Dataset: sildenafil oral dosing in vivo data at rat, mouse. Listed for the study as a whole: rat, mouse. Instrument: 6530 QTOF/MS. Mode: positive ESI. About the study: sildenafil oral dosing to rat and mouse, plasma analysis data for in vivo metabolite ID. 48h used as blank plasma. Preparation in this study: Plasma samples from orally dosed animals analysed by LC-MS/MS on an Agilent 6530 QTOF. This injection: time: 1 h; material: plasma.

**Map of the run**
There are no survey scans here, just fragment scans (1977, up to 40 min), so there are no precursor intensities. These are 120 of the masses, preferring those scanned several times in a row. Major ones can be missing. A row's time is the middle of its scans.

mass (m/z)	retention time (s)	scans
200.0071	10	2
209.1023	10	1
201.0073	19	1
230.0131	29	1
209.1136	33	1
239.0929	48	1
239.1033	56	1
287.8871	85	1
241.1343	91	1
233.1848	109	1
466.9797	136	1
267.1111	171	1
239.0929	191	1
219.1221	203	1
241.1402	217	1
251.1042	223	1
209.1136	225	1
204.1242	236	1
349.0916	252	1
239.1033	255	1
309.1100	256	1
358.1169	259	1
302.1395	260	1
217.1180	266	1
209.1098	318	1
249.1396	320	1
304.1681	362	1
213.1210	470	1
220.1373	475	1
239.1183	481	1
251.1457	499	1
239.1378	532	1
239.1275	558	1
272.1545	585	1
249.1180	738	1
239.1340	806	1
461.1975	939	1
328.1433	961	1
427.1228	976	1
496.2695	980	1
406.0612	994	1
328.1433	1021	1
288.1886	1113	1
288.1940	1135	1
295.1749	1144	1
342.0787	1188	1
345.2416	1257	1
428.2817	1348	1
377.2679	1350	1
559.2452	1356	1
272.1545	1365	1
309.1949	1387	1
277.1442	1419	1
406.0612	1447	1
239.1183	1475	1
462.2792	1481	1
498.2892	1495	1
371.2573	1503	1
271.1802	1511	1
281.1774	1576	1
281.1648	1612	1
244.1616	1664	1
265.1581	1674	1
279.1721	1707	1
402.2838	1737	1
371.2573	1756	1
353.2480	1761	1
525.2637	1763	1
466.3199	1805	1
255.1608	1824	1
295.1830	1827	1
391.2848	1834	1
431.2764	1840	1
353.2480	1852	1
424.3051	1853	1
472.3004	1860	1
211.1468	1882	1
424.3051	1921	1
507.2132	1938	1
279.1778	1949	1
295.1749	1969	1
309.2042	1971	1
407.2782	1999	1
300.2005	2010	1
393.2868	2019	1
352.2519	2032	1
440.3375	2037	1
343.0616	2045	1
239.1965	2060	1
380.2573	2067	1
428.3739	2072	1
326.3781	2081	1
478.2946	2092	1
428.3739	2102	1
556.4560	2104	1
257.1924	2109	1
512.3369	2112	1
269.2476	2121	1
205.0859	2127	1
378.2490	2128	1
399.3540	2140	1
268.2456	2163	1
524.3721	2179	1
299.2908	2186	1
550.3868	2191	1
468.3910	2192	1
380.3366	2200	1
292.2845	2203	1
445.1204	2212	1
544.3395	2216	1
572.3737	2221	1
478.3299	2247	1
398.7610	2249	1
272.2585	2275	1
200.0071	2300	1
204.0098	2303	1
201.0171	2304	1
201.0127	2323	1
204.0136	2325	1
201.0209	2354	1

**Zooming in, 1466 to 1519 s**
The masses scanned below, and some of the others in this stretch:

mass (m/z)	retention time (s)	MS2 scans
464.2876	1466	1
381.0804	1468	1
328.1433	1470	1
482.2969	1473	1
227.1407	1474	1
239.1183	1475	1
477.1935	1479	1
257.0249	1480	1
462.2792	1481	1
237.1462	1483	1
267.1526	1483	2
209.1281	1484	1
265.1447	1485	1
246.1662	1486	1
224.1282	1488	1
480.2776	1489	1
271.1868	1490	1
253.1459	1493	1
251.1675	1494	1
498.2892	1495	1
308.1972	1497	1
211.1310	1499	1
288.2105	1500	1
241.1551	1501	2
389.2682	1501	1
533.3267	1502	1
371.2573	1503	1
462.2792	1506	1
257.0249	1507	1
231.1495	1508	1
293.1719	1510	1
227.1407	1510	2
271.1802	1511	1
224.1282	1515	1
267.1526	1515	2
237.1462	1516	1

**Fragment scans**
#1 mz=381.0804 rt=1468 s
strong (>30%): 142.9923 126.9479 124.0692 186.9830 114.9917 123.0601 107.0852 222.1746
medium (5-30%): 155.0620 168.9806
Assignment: Small ions: 107.0852 C8H11+. Formula: undetermined. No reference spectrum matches.

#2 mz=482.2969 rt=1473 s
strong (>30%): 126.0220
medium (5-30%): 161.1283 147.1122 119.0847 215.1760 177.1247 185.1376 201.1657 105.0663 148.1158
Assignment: Small ions: 147.1122 C6H15N2O2+, 105.0663 C3H9N2O2+. Formula: undetermined. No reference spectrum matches.

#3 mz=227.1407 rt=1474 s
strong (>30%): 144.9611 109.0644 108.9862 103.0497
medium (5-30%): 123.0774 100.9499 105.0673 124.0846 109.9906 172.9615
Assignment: Formula: undetermined. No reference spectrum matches.

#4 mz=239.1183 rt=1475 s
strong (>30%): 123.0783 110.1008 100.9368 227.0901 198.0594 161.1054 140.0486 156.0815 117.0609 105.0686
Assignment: Small ions: 156.0815 C11H10N+. Formula: undetermined. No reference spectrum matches.

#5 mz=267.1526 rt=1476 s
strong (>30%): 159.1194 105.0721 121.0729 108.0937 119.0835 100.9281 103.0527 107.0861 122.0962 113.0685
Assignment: Small ions: 122.0962 C8H12N+, 107.0861 C8H11+. Formula: undetermined. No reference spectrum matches.

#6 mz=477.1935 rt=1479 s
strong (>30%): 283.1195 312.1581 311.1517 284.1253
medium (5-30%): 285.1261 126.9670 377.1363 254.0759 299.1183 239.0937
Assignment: Ion formula probably C21H29N6O5S+. (p = 0.58).
Peak assignments: 377.1363 C19H17N6O3+; 254.0759 C14H12N3S+

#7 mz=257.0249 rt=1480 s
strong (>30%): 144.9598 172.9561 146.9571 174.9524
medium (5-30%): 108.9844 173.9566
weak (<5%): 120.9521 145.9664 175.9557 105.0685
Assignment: Likely inorganic or metal-containing ion. (p = 0.80)

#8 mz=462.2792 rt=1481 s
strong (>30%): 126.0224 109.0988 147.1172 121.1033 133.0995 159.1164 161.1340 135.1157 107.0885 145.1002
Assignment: Small ions: 159.1164 C12H15+, 147.1172 C11H15+. Formula: undetermined. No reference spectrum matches.

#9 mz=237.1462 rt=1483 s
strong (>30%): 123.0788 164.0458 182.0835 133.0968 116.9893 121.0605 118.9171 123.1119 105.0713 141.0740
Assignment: Ion formula probably C12H22NaO3+. This spectrum alone may not be enough to confirm it. Much of the strong signal is not assigned to this ion.

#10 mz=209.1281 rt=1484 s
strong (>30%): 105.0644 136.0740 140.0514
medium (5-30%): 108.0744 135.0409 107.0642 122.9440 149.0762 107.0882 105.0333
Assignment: Formula: undetermined. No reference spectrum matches.

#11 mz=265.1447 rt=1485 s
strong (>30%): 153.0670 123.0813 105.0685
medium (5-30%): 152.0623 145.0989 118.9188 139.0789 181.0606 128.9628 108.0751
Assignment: Formula: undetermined. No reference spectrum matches.

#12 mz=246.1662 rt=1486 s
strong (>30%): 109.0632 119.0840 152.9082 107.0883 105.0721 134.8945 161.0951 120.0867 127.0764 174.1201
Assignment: Formula: undetermined. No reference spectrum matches.

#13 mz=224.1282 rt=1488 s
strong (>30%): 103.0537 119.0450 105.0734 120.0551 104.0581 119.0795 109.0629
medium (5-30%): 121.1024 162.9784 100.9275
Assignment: Ion formula probably C12H18NO3+. Much of the strong signal is not assigned to this ion.

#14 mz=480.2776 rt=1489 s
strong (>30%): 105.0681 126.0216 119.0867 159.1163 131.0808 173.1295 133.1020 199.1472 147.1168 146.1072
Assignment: The ion is C26H42NO5S+.

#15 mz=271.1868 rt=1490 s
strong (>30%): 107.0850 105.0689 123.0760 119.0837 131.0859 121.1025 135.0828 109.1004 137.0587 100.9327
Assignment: Formula: undetermined. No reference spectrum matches.

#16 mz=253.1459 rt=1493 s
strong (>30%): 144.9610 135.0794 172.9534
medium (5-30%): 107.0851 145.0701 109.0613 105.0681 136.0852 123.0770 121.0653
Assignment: Small ions: 121.0653 C8H9O+, 107.0851 C8H11+. Formula: undetermined. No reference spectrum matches.

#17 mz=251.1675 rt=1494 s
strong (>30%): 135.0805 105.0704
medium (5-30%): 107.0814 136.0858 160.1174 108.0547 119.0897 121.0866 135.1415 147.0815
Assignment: Small ions: 121.0866 C5H13O3+. Ranked ion formulas (unconfirmed): C12H27O3S+, score 0.39. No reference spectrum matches.

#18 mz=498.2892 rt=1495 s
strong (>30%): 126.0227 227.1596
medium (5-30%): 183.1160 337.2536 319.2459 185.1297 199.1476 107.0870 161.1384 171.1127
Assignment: The ion is C26H44NO6S+.

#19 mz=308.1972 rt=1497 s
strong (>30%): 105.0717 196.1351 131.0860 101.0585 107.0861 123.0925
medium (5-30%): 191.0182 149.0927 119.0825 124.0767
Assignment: Ion formula probably C16H26N3O3+.

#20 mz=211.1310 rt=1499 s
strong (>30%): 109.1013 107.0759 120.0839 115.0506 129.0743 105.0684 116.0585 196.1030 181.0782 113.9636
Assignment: Formula: undetermined. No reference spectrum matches.

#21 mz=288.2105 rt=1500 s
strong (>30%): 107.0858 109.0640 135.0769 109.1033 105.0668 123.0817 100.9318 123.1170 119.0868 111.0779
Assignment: Small ions: 123.1170 C9H15+. Formula: undetermined. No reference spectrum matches.

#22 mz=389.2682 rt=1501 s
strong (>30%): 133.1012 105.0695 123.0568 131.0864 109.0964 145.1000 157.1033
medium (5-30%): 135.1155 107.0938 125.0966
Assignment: C24H37O4+; most likely C24H36O4 as [M+H]+. No structure assigned. Much of the strong signal is not assigned to this ion.

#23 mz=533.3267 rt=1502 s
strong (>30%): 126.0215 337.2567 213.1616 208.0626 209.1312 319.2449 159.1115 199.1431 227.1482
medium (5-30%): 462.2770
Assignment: Tentatively Taurocholic acid, CC(CCC(=O)NCCS(=O)(=O)O)C1CCC2C3C(O)CC4CC(O)CCC4(C)C3CC(O)C12C or a related isomer (C26H45NO7S, [M+NH4]+). (p = 0.58). Likely class: Steroids and steroid derivatives.
Peak assignments: 337.2567 C21H37OS+; 319.2449 C21H35S+; 209.1312 C8H21N2O2S+; 208.0626 C13H8N2O+•

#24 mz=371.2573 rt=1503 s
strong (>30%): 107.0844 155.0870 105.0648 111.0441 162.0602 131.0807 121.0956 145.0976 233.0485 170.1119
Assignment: Ion formula probably C24H35O3+. Another ion of the same compound would help confirm this. Much of the strong signal is not assigned to this ion.

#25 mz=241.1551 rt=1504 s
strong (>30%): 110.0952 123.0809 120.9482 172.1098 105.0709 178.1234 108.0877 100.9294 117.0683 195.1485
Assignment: Ion formula probably C12H21N2O3+. Much of the strong signal is not assigned to this ion.

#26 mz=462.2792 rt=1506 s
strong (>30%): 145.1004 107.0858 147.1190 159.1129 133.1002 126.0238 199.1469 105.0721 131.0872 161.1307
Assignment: Small ions: 107.0858 C8H11+. Formula: undetermined. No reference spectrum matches.

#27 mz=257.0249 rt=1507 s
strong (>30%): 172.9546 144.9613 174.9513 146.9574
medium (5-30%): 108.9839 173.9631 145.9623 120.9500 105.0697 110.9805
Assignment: Likely inorganic or metal-containing ion. (p = 0.80)

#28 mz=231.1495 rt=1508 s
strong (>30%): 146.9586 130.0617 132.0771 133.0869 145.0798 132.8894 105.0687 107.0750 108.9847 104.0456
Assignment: Formula: undetermined. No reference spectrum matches.

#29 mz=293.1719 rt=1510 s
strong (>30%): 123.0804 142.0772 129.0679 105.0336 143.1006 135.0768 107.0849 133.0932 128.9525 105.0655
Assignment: Small ions: 107.0849 C8H11+, 105.0655 C3H9N2O2+. Formula: undetermined. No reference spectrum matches.

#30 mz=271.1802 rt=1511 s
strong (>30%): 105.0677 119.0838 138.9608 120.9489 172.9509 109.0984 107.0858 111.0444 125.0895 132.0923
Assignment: Small ions: 107.0858 C8H11+. Formula: undetermined. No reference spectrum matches.

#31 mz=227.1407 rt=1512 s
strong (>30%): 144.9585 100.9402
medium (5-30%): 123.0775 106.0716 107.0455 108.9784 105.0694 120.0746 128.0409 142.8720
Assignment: Small ions: 105.0694 C8H9+. Formula: undetermined. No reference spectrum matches.

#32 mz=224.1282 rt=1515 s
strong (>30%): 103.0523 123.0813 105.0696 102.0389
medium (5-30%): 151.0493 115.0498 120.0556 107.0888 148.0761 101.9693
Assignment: The ion is C12H18NO3+. Much of the strong signal is not assigned to this ion.

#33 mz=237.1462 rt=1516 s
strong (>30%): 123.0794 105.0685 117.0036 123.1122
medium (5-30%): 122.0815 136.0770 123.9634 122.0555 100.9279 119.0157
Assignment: Ion formula probably C12H22NaO3+. This spectrum alone may not be enough to confirm it. Much of the strong signal is not assigned to this ion.

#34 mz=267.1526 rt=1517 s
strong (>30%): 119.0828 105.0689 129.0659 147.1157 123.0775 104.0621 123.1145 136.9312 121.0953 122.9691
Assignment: Neutral losses: C6H10O4 to 121.0953. Formula: undetermined. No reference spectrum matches.

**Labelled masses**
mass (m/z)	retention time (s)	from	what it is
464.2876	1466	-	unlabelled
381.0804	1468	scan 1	unlabelled
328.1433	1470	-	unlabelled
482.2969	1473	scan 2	unlabelled
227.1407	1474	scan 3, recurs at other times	unlabelled (perhaps background, or a peak's tail)
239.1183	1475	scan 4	unlabelled
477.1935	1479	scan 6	tentatively C21H29N6O5S+
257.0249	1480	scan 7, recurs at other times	probably an inorganic or metal-containing ion (perhaps background, or a peak's tail)
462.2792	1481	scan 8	unlabelled
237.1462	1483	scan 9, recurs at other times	tentatively C12H22NaO3+ (the spectrum may be mixed) (perhaps background, or a peak's tail)
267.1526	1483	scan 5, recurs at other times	unlabelled (perhaps background, or a peak's tail)
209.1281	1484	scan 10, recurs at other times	unlabelled (perhaps background, or a peak's tail)
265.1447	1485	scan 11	unlabelled
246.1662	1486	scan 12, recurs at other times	unlabelled (perhaps background, or a peak's tail)
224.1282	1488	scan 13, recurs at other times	tentatively C12H18NO3+ (the spectrum may be mixed) (perhaps background, or a peak's tail)
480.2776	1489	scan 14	probably C26H42NO5S+
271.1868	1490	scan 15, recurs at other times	unlabelled (perhaps background, or a peak's tail)
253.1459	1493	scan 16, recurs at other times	unlabelled (perhaps background, or a peak's tail)
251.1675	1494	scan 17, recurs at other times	unlabelled (perhaps background, or a peak's tail)
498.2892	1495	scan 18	probably C26H44NO6S+
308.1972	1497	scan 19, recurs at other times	tentatively C16H26N3O3+ (perhaps background, or a peak's tail)
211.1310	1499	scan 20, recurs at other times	unlabelled (perhaps background, or a peak's tail)
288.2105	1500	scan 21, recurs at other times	unlabelled (perhaps background, or a peak's tail)
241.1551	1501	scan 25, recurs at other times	tentatively C12H21N2O3+ (the spectrum may be mixed) (perhaps background, or a peak's tail)
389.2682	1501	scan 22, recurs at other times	probably C24H36O4 [M+H]+ (the spectrum may be mixed) (perhaps background, or a peak's tail)
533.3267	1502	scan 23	tentatively Taurocholic acid or an isomer, C26H45NO7S [M+NH4]+
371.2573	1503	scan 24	tentatively C24H35O3+ (the spectrum may be mixed)
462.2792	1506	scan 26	unlabelled
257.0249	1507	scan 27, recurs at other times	probably an inorganic or metal-containing ion (perhaps background, or a peak's tail)
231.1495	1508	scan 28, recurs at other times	unlabelled (perhaps background, or a peak's tail)
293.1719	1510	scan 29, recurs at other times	unlabelled (perhaps background, or a peak's tail)
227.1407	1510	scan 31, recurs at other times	unlabelled (perhaps background, or a peak's tail)
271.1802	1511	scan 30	unlabelled
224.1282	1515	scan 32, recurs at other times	probably C12H18NO3+ (the spectrum may be mixed) (perhaps background, or a peak's tail)
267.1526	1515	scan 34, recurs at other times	unlabelled (perhaps background, or a peak's tail)
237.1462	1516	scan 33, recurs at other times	tentatively C12H22NaO3+ (the spectrum may be mixed) (perhaps background, or a peak's tail)